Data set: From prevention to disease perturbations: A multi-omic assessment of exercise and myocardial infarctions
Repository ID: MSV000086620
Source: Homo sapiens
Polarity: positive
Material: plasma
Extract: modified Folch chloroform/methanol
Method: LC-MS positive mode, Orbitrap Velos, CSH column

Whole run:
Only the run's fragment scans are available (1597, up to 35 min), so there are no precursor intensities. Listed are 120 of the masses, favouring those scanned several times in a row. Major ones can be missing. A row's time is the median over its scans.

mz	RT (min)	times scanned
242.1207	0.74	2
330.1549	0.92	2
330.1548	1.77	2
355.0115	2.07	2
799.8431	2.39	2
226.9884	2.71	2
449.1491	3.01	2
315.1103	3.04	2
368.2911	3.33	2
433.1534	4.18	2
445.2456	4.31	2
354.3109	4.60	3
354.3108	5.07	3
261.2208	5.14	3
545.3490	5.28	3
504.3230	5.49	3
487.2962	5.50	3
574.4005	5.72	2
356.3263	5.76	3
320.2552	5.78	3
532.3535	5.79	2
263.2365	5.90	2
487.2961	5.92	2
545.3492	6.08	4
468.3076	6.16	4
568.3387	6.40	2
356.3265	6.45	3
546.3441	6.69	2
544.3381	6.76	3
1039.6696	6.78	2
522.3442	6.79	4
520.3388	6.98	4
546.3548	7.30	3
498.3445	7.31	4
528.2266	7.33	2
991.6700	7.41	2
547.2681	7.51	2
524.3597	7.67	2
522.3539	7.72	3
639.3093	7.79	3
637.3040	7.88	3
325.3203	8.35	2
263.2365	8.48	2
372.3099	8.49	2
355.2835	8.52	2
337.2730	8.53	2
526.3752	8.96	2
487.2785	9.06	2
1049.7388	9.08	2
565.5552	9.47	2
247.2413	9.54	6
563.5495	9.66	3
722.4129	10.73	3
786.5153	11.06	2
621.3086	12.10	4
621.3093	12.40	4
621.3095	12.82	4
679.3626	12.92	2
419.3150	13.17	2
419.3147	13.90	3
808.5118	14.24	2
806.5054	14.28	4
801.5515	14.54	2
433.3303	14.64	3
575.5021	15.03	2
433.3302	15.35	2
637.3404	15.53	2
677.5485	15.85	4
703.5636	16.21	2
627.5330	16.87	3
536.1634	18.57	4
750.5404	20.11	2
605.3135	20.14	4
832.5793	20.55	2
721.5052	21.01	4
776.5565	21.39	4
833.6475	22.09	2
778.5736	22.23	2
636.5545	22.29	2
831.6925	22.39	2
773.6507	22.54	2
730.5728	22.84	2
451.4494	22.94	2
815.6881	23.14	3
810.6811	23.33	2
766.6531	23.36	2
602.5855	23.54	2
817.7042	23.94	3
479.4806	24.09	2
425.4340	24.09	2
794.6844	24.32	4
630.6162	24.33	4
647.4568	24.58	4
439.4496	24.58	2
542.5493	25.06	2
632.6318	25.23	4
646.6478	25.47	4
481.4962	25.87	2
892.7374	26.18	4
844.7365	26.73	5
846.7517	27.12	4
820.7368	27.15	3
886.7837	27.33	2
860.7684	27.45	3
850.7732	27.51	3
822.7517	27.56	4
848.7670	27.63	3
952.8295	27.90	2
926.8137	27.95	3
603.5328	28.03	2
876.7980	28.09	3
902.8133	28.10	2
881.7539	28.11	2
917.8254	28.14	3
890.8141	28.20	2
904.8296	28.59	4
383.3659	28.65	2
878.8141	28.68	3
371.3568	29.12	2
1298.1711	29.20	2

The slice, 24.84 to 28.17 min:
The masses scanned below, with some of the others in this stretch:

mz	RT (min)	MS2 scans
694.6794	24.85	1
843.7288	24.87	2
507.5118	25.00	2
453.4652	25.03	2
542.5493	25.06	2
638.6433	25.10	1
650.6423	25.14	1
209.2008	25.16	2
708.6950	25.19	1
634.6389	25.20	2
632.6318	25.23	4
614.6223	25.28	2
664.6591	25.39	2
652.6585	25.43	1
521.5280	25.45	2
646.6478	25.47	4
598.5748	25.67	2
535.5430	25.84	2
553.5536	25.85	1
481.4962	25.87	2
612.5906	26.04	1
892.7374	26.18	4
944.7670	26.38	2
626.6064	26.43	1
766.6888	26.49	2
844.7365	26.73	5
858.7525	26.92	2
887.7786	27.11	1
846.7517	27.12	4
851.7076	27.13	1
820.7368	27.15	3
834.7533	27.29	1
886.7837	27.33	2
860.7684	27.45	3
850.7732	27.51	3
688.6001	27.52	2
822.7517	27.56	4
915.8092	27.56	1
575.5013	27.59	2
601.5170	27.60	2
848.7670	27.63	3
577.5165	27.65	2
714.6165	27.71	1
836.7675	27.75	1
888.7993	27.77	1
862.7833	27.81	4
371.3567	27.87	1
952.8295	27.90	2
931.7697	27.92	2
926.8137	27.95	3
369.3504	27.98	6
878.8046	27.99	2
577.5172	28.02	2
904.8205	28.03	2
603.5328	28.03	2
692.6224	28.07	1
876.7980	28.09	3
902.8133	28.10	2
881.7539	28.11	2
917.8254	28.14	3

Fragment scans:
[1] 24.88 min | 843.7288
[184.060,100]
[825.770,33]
Ion formula C49H100N2O6P+; adduct and structure open. This scan alone may not settle the call.

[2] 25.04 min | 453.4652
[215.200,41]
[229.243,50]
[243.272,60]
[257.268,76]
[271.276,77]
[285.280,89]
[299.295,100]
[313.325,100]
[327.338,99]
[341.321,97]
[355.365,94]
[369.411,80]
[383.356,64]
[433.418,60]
Ion formula probably C30H61O2+. Some main peaks are unassigned, so the spectrum may be mixed.

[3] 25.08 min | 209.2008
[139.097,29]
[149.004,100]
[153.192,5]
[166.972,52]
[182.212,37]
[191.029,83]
Ion formula C13H25N2+; adduct and structure open. This scan alone may not settle the call. Some main peaks are unassigned, so the spectrum may be mixed.

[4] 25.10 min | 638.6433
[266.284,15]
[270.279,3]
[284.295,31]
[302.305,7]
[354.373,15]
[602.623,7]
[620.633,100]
Probably Cer 41:0;O2, C41H83NO3, as [M+H]+. Estimated probability 0.82.
Assigned peaks:
  620.633: C41H82NO2+ (H2O lost)
  602.623: C41H80NO+ (2 H2O lost)
  354.373: C23H48NO+
  302.305: C18H40NO2+
  284.295: C18H38NO+
  266.284: C18H36N+

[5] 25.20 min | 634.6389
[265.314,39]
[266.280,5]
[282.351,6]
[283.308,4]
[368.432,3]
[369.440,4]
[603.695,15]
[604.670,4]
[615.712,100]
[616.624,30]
Ion formula probably C42H82NO2+. The selected precursor is its M+2 isotope peak.

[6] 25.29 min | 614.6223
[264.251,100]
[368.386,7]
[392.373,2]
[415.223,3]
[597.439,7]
Ion formula C42H80NO+; adduct and structure open. This scan alone may not settle the call.

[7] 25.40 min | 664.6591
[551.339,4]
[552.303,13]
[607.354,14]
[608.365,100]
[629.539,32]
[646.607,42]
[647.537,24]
Ion formula probably C43H86NO3+. This scan alone may not settle the call. Some main peaks are unassigned, so the spectrum may be mixed.

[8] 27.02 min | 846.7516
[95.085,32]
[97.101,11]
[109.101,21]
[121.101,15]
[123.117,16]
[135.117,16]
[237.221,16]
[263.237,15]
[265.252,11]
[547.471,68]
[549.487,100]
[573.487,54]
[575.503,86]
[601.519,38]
[M+NH4]+ of TG 50:3, C53H96O6 (rule-based lipid annotation).
Assigned peaks:
  601.519: C39H69O4+
  575.503: C37H67O4+
  573.487: C37H65O4+
  549.487: C35H65O4+
  547.471: C35H63O4+
  265.252: C18H33O+
  263.237: C18H31O+
  237.221: C16H29O+
  135.117: C10H15+
  123.117: C9H15+
  121.101: C9H13+
  109.101: C8H13+
  97.101: C7H13+
  95.085: C7H11+

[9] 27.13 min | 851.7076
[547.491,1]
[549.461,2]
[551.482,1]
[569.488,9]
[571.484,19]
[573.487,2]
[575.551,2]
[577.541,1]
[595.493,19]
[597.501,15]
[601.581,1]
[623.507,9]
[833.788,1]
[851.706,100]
Appears at about the same time as scan 8, and the two masses fit one molecule, C53H96O6, as [M+NH4]+ there and [M+Na]+ here. That would make the ion C53H96NaO6+.

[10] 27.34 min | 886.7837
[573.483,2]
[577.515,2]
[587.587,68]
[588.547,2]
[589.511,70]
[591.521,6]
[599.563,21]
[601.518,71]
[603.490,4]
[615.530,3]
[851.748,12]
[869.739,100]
Ion formula C56H104NO6+; adduct and structure open.

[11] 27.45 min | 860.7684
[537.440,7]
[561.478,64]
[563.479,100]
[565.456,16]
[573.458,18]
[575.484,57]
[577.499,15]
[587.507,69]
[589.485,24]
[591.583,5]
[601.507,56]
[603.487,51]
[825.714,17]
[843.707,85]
Ion formula probably C54H102NO6+. Some main peaks are unassigned, so the spectrum may be mixed.

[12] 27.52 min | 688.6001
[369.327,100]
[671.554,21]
Ion formula probably C47H78NO2+. This scan alone may not settle the call. Some main peaks are unassigned, so the spectrum may be mixed.

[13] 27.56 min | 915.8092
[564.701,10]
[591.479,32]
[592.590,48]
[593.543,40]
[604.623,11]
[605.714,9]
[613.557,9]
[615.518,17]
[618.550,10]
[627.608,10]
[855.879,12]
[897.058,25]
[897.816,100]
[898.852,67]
Ion formula probably C57H107N2O6+. Another ion of the same compound would help confirm this.

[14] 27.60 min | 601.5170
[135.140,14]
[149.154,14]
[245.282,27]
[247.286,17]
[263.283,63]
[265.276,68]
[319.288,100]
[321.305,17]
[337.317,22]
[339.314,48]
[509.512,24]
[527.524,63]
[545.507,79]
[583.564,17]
Ion formula probably C39H69O4+. This scan alone may not settle the call. Some main peaks are unassigned, so the spectrum may be mixed.

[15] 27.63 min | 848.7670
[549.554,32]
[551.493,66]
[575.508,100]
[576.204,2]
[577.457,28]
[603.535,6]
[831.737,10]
Ion formula C53H102NO6+; adduct and structure open. This scan alone may not settle the call.

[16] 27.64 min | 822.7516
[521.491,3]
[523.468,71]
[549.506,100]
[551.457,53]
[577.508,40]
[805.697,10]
Ion formula probably C51H100NO6+.

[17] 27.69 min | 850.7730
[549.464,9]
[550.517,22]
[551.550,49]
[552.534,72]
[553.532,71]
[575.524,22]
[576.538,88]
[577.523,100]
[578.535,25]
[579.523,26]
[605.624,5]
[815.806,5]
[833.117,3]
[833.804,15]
Ion formula C53H102NO6+; adduct and structure open. The selected precursor is its M+2 isotope peak.

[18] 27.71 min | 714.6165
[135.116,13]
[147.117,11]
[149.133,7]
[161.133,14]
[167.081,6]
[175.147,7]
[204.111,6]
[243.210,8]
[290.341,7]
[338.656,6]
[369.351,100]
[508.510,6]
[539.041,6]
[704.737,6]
Fragments are those of a cholesteryl ester. Mass fits CE 22:6, C49H76O2, as [M+NH4]+.
Assigned peaks:
  508.510: C33H66NO2+
  369.351: C27H45+
  243.210: C18H27+
  161.133: C12H17+
  149.133: C11H17+
  147.117: C11H15+

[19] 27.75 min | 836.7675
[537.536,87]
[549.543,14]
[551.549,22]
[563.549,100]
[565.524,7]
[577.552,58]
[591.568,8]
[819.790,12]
Ion formula probably C52H102NO6+. This scan alone may not settle the call.

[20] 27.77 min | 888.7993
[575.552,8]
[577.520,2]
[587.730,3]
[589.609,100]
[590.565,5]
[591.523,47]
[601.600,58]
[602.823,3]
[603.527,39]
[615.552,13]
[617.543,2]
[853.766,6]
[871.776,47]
Ion formula probably C56H106NO6+.

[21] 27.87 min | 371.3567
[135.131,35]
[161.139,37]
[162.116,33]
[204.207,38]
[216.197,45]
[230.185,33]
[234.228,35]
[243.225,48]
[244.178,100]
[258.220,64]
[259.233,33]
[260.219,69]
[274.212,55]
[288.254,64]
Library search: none. Formula: undetermined. Fragments with one fitting formula: 161.139 C6H17N4O+.

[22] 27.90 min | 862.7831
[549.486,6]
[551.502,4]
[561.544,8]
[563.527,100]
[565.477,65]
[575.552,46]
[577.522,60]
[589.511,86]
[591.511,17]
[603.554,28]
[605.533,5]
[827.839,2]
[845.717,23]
Ion formula C54H104NO6+; adduct and structure open.

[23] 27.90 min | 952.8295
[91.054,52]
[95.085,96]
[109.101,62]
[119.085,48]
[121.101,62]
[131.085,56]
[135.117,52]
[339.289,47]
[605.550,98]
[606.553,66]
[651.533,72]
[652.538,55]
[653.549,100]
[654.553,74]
Ion formula C61H110NO6+; adduct and structure open. Estimated probability 1.00. Likely class: Glycerolipids.
Assigned peaks:
  653.549: C43H73O4+
  651.533: C43H71O4+
  605.550: C39H73O4+
  339.289: C21H39O3+
  135.117: C10H15+
  131.085: C10H11+
  121.101: C9H13+
  119.085: C9H11+
  109.101: C8H13+
  95.085: C7H11+
  91.054: C7H7+

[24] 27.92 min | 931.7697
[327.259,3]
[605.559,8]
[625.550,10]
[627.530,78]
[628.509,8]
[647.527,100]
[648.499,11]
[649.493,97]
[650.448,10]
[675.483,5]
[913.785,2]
Ion formula C59H104NaO6+; adduct and structure open. This scan alone may not settle the call.

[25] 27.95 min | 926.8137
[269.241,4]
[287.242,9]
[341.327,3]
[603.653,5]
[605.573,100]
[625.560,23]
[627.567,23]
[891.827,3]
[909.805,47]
Ion formula C59H108NO6+; adduct and structure open. This scan alone may not settle the call. Estimated probability 0.95.

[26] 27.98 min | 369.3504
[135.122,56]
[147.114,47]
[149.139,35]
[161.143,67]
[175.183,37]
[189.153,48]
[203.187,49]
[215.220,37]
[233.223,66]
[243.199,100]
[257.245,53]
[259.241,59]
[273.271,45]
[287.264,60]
Ion formula C27H45+; adduct and structure open. This scan alone may not settle the call. Some main peaks are unassigned, so the spectrum may be mixed.

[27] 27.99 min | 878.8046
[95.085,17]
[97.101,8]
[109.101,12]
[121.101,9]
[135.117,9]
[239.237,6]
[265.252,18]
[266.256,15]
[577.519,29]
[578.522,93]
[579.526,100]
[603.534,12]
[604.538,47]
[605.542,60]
Ion formula C55H106NO6+; adduct and structure open. The selected precursor is its M+2 isotope peak.

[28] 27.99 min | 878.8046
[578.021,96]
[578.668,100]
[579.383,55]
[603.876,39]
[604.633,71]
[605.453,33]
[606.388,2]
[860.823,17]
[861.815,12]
Ion formula probably C55H106NO6+. The selected precursor is its M+2 isotope peak.

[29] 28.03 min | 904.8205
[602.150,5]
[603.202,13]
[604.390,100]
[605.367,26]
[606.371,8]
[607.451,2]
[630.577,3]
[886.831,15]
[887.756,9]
Ion formula probably C57H108NO6+. The selected precursor is its M+2 isotope peak.

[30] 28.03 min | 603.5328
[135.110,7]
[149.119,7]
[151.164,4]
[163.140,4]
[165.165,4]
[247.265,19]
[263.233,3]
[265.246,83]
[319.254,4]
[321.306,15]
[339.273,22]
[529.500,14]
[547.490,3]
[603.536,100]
Ion formula probably C39H71O4+. Some main peaks are unassigned, so the spectrum may be mixed.

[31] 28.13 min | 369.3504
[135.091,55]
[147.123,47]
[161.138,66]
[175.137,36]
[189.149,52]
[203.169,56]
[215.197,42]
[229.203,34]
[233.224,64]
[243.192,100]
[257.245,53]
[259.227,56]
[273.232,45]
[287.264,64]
Ion formula probably C27H45+. This scan alone may not settle the call. Some main peaks are unassigned, so the spectrum may be mixed.

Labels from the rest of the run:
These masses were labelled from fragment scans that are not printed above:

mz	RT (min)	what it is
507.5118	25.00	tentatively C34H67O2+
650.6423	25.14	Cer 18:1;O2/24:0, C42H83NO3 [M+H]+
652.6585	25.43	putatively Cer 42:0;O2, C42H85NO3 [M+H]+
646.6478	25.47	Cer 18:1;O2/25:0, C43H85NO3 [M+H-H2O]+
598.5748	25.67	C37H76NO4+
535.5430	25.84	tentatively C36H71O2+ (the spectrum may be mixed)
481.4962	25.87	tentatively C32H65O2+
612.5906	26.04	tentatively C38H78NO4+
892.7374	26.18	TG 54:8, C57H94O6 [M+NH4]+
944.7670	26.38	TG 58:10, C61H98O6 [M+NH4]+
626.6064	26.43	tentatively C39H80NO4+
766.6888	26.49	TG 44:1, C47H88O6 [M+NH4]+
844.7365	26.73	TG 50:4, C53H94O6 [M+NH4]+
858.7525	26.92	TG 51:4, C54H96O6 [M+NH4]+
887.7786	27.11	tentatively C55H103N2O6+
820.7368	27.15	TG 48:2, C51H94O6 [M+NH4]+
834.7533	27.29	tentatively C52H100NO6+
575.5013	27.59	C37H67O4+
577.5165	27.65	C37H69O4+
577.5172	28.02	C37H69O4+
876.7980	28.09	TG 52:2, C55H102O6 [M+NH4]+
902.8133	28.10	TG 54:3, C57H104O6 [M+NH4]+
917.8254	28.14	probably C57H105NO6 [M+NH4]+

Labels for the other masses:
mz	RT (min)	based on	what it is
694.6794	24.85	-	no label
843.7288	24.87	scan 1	probably C49H100N2O6P+
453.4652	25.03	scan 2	tentatively C30H61O2+ (the spectrum may be mixed)
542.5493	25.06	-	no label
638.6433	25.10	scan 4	likely Cer 41:0;O2, C41H83NO3 [M+H]+
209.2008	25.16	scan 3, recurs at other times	probably C13H25N2+ (the spectrum may be mixed) (perhaps background, or a peak's tail)
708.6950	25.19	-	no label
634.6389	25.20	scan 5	perhaps an isotope peak of C42H82NO2+
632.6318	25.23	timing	probably [M+H-H2O]+ of the molecule that gives 650.6423 (Cer 18:1;O2/24:0)
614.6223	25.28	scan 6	probably C42H80NO+
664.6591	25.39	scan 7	tentatively C43H86NO3+ (the spectrum may be mixed)
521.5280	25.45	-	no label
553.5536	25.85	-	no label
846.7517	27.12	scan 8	TG 50:3, C53H96O6 [M+NH4]+
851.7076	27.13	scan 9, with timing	probably [M+Na]+ of the molecule that gives 846.7517 (TG 50:3)
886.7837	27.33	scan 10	probably C56H104NO6+
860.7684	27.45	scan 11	tentatively C54H102NO6+ (the spectrum may be mixed)
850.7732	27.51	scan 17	perhaps an isotope peak of C53H102NO6+
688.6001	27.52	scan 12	tentatively C47H78NO2+ (the spectrum may be mixed)
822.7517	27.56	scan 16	tentatively C51H100NO6+
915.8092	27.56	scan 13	tentatively C57H107N2O6+
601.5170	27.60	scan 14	tentatively C39H69O4+ (the spectrum may be mixed)
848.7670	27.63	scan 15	probably C53H102NO6+
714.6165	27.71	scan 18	CE 22:6, C49H76O2 [M+NH4]+
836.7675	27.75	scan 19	tentatively C52H102NO6+
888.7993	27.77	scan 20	tentatively C56H106NO6+
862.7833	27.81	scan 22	probably C54H104NO6+
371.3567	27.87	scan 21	no label
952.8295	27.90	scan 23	C61H110NO6+
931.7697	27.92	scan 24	probably C59H104NaO6+
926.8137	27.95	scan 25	probably C59H108NO6+
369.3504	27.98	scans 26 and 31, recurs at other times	probably C27H45+ (the spectrum may be mixed) (perhaps background, or a peak's tail)
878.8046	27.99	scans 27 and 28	perhaps an isotope peak of C55H106NO6+
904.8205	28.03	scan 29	perhaps an isotope peak of C57H108NO6+
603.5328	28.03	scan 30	tentatively C39H71O4+ (the spectrum may be mixed)
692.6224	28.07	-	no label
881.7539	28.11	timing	probably [M+Na]+ of the molecule that gives 876.7980 (TG 52:2)

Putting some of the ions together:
- At 25.14 min, 2 masses probably come from one molecule, Cer 18:1;O2/24:0 (C42H83NO3): 650.6423 [M+H]+ and 632.6318 [M+H-H2O]+.
- At 27.12 min, 2 masses probably come from one molecule, TG 50:3 (C53H96O6): 846.7517 [M+NH4]+ and 851.7076 [M+Na]+.
- At 28.09 min, 2 masses probably come from one molecule, TG 52:2 (C55H102O6): 876.7980 [M+NH4]+ and 881.7539 [M+Na]+.